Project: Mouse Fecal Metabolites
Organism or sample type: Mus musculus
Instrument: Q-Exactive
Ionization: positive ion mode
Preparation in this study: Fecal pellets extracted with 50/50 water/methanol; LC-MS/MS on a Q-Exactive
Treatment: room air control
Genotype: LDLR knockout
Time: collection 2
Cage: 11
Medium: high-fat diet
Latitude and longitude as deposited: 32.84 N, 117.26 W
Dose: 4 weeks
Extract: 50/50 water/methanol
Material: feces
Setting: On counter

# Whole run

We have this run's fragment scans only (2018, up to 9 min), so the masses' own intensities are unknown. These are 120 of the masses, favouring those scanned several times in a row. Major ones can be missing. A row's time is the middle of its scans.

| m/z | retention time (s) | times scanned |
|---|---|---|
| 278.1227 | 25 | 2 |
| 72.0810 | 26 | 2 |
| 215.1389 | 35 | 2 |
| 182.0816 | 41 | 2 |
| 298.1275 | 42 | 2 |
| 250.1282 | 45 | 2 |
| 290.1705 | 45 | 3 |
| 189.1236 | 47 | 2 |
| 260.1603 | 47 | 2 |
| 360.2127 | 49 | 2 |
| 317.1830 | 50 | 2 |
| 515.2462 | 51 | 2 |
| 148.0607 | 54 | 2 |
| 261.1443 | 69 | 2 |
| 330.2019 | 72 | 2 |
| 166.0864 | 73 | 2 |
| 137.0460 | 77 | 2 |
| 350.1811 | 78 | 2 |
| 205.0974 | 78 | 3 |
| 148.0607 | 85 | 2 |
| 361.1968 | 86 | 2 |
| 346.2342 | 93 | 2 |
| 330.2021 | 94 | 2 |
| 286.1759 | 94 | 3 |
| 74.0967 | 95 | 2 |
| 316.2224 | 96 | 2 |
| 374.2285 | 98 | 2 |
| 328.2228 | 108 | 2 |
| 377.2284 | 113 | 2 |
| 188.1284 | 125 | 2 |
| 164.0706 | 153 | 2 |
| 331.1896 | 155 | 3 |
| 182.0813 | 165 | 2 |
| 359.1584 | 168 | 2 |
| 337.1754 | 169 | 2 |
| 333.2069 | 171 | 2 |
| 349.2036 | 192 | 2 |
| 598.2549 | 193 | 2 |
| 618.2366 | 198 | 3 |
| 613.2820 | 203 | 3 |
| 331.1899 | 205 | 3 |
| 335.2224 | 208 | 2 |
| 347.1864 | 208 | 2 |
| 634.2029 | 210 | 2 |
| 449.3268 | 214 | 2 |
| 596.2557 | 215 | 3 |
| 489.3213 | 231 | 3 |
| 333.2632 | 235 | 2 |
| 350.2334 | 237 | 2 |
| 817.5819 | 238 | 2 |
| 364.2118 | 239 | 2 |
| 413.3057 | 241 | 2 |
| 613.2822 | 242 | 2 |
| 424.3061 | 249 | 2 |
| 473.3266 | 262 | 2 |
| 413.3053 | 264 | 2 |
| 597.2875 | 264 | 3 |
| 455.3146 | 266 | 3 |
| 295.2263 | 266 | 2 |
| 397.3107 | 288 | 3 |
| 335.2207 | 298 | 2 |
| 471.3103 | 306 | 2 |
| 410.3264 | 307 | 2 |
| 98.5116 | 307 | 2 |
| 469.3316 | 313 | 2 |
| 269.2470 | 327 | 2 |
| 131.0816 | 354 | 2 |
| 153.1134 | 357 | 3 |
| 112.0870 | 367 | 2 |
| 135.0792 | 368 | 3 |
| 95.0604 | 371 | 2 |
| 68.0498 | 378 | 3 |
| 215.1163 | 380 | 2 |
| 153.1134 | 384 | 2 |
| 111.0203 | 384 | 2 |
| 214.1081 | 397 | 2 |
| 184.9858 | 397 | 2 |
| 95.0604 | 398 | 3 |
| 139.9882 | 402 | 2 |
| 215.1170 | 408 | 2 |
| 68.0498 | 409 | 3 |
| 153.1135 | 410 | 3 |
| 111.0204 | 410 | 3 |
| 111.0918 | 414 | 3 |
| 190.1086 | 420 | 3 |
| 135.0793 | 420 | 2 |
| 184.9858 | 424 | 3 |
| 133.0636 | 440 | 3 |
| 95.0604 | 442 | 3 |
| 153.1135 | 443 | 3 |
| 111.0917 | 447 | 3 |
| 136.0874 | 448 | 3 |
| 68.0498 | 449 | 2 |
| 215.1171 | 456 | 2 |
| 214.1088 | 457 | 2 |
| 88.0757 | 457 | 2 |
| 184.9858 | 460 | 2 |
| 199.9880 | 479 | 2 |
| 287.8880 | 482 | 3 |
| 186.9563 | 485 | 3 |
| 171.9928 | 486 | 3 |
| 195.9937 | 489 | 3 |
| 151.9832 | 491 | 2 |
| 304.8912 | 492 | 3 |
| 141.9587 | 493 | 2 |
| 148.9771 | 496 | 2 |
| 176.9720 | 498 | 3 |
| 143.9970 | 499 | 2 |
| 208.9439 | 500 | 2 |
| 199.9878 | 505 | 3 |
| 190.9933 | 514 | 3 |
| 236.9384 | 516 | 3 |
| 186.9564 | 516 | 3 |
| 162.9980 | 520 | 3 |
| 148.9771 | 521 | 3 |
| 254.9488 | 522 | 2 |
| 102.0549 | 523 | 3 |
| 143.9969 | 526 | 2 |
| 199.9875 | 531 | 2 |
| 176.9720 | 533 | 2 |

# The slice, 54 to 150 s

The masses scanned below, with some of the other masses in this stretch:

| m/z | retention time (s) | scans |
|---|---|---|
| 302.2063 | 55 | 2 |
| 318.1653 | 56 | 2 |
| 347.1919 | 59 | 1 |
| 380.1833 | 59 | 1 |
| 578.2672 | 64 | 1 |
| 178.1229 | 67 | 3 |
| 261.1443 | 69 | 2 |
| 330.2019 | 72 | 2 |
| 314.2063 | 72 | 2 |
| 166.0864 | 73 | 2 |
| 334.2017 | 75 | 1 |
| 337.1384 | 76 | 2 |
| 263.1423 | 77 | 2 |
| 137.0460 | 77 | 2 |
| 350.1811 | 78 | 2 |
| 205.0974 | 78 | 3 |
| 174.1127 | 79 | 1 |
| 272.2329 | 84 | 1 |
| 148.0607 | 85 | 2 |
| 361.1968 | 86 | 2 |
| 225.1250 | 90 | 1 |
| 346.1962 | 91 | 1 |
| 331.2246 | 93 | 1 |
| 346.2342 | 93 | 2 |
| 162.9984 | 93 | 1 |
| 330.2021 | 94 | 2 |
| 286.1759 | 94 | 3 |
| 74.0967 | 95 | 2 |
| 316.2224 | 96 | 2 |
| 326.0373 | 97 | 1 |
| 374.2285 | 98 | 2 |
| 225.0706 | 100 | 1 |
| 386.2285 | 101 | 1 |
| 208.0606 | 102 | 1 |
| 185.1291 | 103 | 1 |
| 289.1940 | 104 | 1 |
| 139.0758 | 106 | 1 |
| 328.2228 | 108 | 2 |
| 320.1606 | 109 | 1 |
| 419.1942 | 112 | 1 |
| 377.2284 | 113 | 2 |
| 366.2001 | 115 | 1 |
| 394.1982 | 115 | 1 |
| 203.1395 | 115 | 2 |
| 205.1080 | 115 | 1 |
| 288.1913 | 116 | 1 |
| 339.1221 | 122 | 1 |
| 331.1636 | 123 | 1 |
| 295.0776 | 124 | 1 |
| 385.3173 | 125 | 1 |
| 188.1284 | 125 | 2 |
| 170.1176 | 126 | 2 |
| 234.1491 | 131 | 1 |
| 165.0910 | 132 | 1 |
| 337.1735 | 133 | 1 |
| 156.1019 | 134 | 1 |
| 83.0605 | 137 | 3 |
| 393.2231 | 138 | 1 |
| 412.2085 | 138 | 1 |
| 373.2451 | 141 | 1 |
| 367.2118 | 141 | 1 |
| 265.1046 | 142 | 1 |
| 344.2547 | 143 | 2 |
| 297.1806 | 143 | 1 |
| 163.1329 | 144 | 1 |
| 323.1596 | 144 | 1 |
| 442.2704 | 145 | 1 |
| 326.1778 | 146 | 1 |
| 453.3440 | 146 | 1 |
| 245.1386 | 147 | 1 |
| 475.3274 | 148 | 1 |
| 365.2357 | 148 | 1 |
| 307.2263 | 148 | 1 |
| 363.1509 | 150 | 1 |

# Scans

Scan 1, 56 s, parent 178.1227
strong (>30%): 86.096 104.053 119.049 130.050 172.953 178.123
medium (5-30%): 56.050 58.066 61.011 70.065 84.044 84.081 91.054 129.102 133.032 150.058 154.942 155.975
Mass differences fit C3H9N to 119.049. Assigned product ions: 119.049 C8H7O+, 86.096 C5H12N+, 70.065 C4H8N+. Likely formula C11H15NO ([M+H]+, ion C11H16NO+).

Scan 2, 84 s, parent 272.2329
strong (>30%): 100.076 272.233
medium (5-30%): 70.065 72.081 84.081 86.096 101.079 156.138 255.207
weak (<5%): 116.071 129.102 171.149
Likely formula C14H29N3O2 ([M+H]+, ion C14H30N3O2+).

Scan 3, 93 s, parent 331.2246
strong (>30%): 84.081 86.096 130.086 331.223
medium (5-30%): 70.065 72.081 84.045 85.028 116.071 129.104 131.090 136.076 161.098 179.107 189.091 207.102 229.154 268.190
Likely formula C16H30N2O5 ([M+H]+, ion C16H31N2O5+). Likely class: Carboxylic acids and derivatives.

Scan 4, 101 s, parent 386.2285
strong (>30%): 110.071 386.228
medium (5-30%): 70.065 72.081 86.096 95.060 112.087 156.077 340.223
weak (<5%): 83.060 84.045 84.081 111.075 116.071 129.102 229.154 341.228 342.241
Assigned ions: 340.223 C17H30N3O4+, 110.071 C5H8N3+. Tentative composition C18H32N3O6+. Likely class: Carboxylic acids and derivatives.

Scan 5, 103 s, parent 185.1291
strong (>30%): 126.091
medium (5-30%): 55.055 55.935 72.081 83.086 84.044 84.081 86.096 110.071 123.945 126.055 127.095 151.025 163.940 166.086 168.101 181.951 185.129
Composition C9H17N2O2+; not identified further.

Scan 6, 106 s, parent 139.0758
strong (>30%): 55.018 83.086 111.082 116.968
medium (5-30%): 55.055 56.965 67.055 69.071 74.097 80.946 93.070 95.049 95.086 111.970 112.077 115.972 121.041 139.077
Composition C8H11O2+; not identified further.

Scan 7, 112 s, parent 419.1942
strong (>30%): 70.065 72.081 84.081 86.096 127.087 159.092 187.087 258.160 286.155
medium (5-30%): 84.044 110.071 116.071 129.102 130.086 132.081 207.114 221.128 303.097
Tentatively CC(C)C(N)C(=O)NC(Cc1c[nH]c2ccccc12)C(=O)NC(CC(=O)O)C(=O)O or a related isomer (C20H26N4O6, [M+H]+). Likely class: Polypeptides.
Possible structures for C20H26N4O6 [M+H]+ (probability): CC(C)C(N)C(=O)NC(Cc1c[nH]c2ccccc12)C(=O)NC(CC(=O)O)C(=O)O: 0.11; CC(C)C(NC(=O)C(N)Cc1c[nH]c2ccccc12)C(=O)NC(CC(=O)O)C(=O)O: 0.03; none of these: 0.86

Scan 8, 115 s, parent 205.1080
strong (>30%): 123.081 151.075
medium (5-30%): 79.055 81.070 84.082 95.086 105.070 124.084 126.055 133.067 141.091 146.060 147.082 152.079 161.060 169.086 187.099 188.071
Likely formula C9H16O5 ([M+H]+, ion C9H17O5+).
Possible structures for C9H16O5 [M+H]+ (probability): 4-hydroxynonanedioic acid, O=C(O)CCCCC(O)CCC(=O)O: 0.14; 3-hydroxynonanedioic acid, O=C(O)CCCCCC(O)CC(=O)O (in silico): 0.03; none of these: 0.83

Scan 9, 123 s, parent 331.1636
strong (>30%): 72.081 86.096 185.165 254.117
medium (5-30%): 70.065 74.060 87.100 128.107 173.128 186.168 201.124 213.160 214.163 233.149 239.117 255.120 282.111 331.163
Tentative composition C13H23N4O6+. This spectrum alone may not be enough to confirm it.

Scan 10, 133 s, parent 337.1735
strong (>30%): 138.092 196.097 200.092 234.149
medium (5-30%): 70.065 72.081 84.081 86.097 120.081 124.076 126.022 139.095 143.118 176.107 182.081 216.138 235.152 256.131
Composition C15H26N2NaO5+; not identified further. Another ion of the same compound would help confirm this.

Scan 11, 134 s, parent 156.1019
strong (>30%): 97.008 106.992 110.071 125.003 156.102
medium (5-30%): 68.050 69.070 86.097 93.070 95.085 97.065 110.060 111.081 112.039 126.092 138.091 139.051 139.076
Fragments: 97.065 C6H9O+, 95.085 C7H11+. Composition C8H14NO2+; not identified further.

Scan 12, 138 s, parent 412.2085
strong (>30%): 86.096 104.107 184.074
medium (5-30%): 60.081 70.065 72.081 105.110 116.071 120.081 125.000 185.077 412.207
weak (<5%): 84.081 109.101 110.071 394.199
Assigned ions: 184.074 C5H15NO4P+, 120.081 C8H10N+, 104.107 C5H14NO+, 86.096 C5H12N+, 72.081 C4H10N+, 70.065 C4H8N+. Likely formula C17H34NO8P ([M+H]+, ion C17H35NO8P+).

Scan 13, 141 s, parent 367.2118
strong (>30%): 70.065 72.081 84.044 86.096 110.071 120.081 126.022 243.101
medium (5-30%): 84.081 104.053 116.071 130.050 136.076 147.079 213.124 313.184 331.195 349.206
Fragments with one fitting formula: 120.081 C8H10N+, 86.096 C5H12N+, 84.044 C4H6NO+, 72.081 C4H10N+, 70.065 C4H8N+. Commonly read as 120.081 (phenylalanine immonium), 86.096 (leucine or isoleucine immonium), 84.044 (glutamate or glutamine fragment), though other structures fit.

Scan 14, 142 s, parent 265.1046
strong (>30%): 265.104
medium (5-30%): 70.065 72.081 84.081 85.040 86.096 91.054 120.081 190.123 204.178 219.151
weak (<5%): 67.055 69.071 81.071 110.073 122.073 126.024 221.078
Fragments with one fitting formula: 120.081 C8H10N+, 86.096 C5H12N+, 85.040 C3H5N2O+, 84.081 C5H10N+, 72.081 C4H10N+. Commonly read as 120.081 (phenylalanine immonium), 86.096 (leucine or isoleucine immonium), 84.081 (lysine or pipecolate immonium), though other structures fit.

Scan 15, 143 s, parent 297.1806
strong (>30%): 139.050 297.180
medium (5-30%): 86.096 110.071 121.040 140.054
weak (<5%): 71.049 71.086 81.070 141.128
Tentative composition C15H25N2O4+. Another ion of the same compound would help confirm this.

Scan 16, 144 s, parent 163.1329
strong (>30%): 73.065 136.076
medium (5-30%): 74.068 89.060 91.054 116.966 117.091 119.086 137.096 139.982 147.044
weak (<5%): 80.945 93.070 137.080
Mass differences fit C2H6O to 117.091. [M+H]+ of C8H18O3, probably Diethylene glycol diethyl ether, CCOCCOCCOCC. Much of the strong signal is not assigned to this ion.

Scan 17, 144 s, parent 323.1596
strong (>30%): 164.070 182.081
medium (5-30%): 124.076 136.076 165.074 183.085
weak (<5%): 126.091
Tentative composition C16H23N2O5+.

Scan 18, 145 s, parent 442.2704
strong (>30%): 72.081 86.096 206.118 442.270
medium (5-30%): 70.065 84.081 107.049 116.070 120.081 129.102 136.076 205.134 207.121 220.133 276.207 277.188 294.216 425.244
Assigned product ions: 206.118 C12H16NO2+, 72.081 C4H10N+. Likely formula C25H35N3O4 ([M+H]+, ion C25H36N3O4+). Likely class: Phenols.
Possible structures for C25H35N3O4 [M+H]+ (probability): NCCCCN(CCCNC(=O)CCc1ccc(O)cc1)C(=O)CCc1ccc(O)cc1 (in silico): 0.09; O=C(CCc1ccc(O)cc1)NCCCCNCCCNC(=O)CCc1ccc(O)cc1 (in silico): 0.05; none of these: 0.86

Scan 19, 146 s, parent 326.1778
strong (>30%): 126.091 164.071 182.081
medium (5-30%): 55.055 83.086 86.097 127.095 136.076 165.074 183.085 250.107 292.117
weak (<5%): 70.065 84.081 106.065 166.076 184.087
Fragments with one fitting formula: 86.097 C5H12N+, 83.086 C6H11+, 55.055 C4H7+. Tentative formulas, best first: C17H28NO3S+, score 0.54. If right, neutral C17H27NO3S, [M+H]+.

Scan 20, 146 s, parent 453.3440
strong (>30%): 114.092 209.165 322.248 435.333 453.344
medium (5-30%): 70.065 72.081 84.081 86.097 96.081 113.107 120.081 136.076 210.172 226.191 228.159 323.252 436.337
Peaks explained: 435.333 C24H43N4O3+, 114.092 C6H12NO+. Composition C24H45N4O4+; not identified further. Likely class: Lactams.

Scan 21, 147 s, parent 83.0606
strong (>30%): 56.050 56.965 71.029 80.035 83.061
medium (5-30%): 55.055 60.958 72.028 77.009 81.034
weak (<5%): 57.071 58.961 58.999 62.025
Mass differences fit HCN to 56.050. Composition C4H7N2+; not identified further. A better scan would help confirm this. Much of the strong signal is not assigned to this ion.

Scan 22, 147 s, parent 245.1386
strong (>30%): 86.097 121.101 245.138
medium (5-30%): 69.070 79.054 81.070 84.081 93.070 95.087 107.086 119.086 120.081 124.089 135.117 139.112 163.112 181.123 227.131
Mass differences fit CH2O2 + H2O to 181.123. Fragments with one fitting formula: 135.117 C10H15+, 120.081 C8H10N+, 93.070 C7H9+, 86.097 C5H12N+, 81.070 C6H9+. Commonly read as 86.097 (leucine or isoleucine immonium), though other structures fit.

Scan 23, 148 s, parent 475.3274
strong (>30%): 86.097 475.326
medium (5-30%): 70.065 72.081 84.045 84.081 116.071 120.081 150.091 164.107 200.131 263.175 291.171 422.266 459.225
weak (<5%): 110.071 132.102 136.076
Likely formula C24H44N4O4 ([M+Na]+, ion C24H44N4NaO4+). Another ion of the same compound would help confirm this.

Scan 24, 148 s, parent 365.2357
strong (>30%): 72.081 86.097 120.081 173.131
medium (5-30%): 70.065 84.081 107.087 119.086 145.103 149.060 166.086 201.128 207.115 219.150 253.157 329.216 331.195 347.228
Mass differences fit 2 H2O to 329.216. Fragments with one fitting formula: 120.081 C8H10N+, 119.086 C9H11+, 86.097 C5H12N+, 72.081 C4H10N+, 70.065 C4H8N+. Commonly read as 120.081 (phenylalanine immonium), 86.097 (leucine or isoleucine immonium), 70.065 (proline immonium), though other structures fit. Tentative formulas, best first: C21H34ClN2O+, score 0.17.

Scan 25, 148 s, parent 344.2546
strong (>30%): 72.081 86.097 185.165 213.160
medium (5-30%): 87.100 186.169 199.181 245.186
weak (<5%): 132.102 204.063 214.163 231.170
Peaks explained: 185.165 C10H21N2O+, 86.097 C5H12N+. Likely formula C17H33N3O4 ([M+H]+, ion C17H34N3O4+). Likely class: Polypeptides.
Possible structures for C17H33N3O4 [M+H]+ (probability): Val-Ile-Ile, CCC(C)C(NC(=O)C(NC(=O)C(N)C(C)C)C(C)CC)C(=O)O: 0.06; Val-Ile-Leu, CCC(C)C(NC(=O)C(N)C(C)C)C(=O)NC(CC(C)C)C(=O)O: 0.04; Val-Leu-Ile, CCC(C)C(NC(=O)C(CC(C)C)NC(=O)C(N)C(C)C)C(=O)O: 0.03; none of these: 0.87

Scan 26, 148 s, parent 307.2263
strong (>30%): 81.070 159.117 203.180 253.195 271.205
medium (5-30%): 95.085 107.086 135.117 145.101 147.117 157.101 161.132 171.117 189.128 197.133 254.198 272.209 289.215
Mass differences fit H2O to 289.215, 2 H2O to 271.205, 3 H2O to 253.195. Fragments with one fitting formula: 159.117 C12H15+, 145.101 C11H13+, 135.117 C10H15+, 107.086 C8H11+, 81.070 C6H9+.

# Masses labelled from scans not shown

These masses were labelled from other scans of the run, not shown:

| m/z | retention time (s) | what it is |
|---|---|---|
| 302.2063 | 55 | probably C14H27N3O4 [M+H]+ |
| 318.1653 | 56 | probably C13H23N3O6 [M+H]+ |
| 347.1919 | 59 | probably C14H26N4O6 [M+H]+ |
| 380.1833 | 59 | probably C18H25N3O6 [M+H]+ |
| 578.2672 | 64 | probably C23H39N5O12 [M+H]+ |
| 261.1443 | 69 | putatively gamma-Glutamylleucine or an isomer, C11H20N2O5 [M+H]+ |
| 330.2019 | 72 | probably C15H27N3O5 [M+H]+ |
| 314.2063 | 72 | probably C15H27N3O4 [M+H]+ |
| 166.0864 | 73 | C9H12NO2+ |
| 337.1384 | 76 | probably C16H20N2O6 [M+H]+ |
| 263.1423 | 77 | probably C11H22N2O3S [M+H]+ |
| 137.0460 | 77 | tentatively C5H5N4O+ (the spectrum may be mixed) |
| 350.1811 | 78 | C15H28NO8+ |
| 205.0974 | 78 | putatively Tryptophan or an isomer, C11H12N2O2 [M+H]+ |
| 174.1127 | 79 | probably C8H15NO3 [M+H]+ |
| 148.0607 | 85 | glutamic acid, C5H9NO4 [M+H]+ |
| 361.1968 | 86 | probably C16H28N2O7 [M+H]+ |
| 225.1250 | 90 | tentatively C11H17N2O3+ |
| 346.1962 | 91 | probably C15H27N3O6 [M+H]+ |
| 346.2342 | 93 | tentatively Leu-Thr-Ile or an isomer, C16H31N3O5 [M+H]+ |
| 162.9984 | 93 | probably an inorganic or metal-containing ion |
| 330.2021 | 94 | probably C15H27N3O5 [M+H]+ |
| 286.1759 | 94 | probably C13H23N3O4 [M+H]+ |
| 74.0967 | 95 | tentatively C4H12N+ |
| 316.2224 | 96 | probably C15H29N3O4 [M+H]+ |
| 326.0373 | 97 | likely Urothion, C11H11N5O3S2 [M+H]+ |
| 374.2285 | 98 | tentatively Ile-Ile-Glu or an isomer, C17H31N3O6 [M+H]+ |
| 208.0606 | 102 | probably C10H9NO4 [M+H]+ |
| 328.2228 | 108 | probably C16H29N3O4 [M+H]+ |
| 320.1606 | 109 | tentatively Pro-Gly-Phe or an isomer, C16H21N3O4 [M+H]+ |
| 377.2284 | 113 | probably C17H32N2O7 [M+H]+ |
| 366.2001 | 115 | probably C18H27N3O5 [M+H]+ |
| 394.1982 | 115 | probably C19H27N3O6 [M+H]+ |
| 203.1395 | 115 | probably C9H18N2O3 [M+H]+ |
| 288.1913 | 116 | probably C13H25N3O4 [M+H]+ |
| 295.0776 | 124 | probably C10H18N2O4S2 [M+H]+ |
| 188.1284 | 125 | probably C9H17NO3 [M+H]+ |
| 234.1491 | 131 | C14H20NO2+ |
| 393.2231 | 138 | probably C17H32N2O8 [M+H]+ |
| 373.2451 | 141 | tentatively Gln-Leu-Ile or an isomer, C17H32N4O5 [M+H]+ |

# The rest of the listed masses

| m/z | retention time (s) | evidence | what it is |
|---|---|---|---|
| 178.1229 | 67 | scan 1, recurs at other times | probably C11H15NO [M+H]+ (perhaps background, or a peak's tail) |
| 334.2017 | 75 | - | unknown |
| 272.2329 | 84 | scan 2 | probably C14H29N3O2 [M+H]+ |
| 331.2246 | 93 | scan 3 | probably C16H30N2O5 [M+H]+ |
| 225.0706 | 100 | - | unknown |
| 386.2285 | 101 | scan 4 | tentatively C18H32N3O6+ |
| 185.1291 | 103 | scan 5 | C9H17N2O2+ |
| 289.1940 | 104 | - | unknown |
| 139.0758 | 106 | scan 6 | C8H11O2+ |
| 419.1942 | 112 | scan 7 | tentatively CC(C)C(N)C(=O)NC(Cc1c[nH]c2ccccc12)C(=O)NC(CC(=O)O)C(=O)O or an isomer, C20H26N4O6 [M+H]+ |
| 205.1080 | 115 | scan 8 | probably C9H16O5 [M+H]+ |
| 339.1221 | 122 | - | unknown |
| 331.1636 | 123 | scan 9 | tentatively C13H23N4O6+ |
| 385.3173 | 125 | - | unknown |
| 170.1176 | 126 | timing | probably [M+H-H2O]+ of the molecule that gives 188.1284 (C9H17NO3) |
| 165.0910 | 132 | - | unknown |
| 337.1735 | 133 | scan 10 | probably C15H26N2NaO5+ |
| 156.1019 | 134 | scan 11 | probably C8H14NO2+ |
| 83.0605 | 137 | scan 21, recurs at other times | probably C4H7N2+ (the spectrum may be mixed) (perhaps background, or a peak's tail) |
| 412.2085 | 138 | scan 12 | probably C17H34NO8P [M+H]+ |
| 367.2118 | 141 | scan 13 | unknown |
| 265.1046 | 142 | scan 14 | unknown |
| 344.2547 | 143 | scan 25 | probably C17H33N3O4 [M+H]+ |
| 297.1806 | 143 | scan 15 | tentatively C15H25N2O4+ |
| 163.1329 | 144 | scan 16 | likely Diethylene glycol diethyl ether, C8H18O3 [M+H]+ (the spectrum may be mixed), usually a lab contaminant |
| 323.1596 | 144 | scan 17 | tentatively C16H23N2O5+ |
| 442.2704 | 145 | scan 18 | probably C25H35N3O4 [M+H]+ |
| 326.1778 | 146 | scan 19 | unknown |
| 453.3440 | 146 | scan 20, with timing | probably [M+H]+ of the molecule that gives 475.3274 (C24H44N4O4) |
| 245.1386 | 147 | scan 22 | unknown |
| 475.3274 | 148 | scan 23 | probably C24H44N4O4 [M+Na]+ |
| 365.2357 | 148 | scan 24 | unknown |
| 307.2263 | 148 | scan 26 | unknown |
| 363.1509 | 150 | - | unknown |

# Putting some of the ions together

- At 125 s, 2 masses probably come from one molecule, C9H17NO3: 188.1284 [M+H]+ and 170.1176 [M+H-H2O]+.
- At 148 s, 2 masses probably come from one molecule, C24H44N4O4: 475.3274 [M+Na]+ and 453.3440 [M+H]+.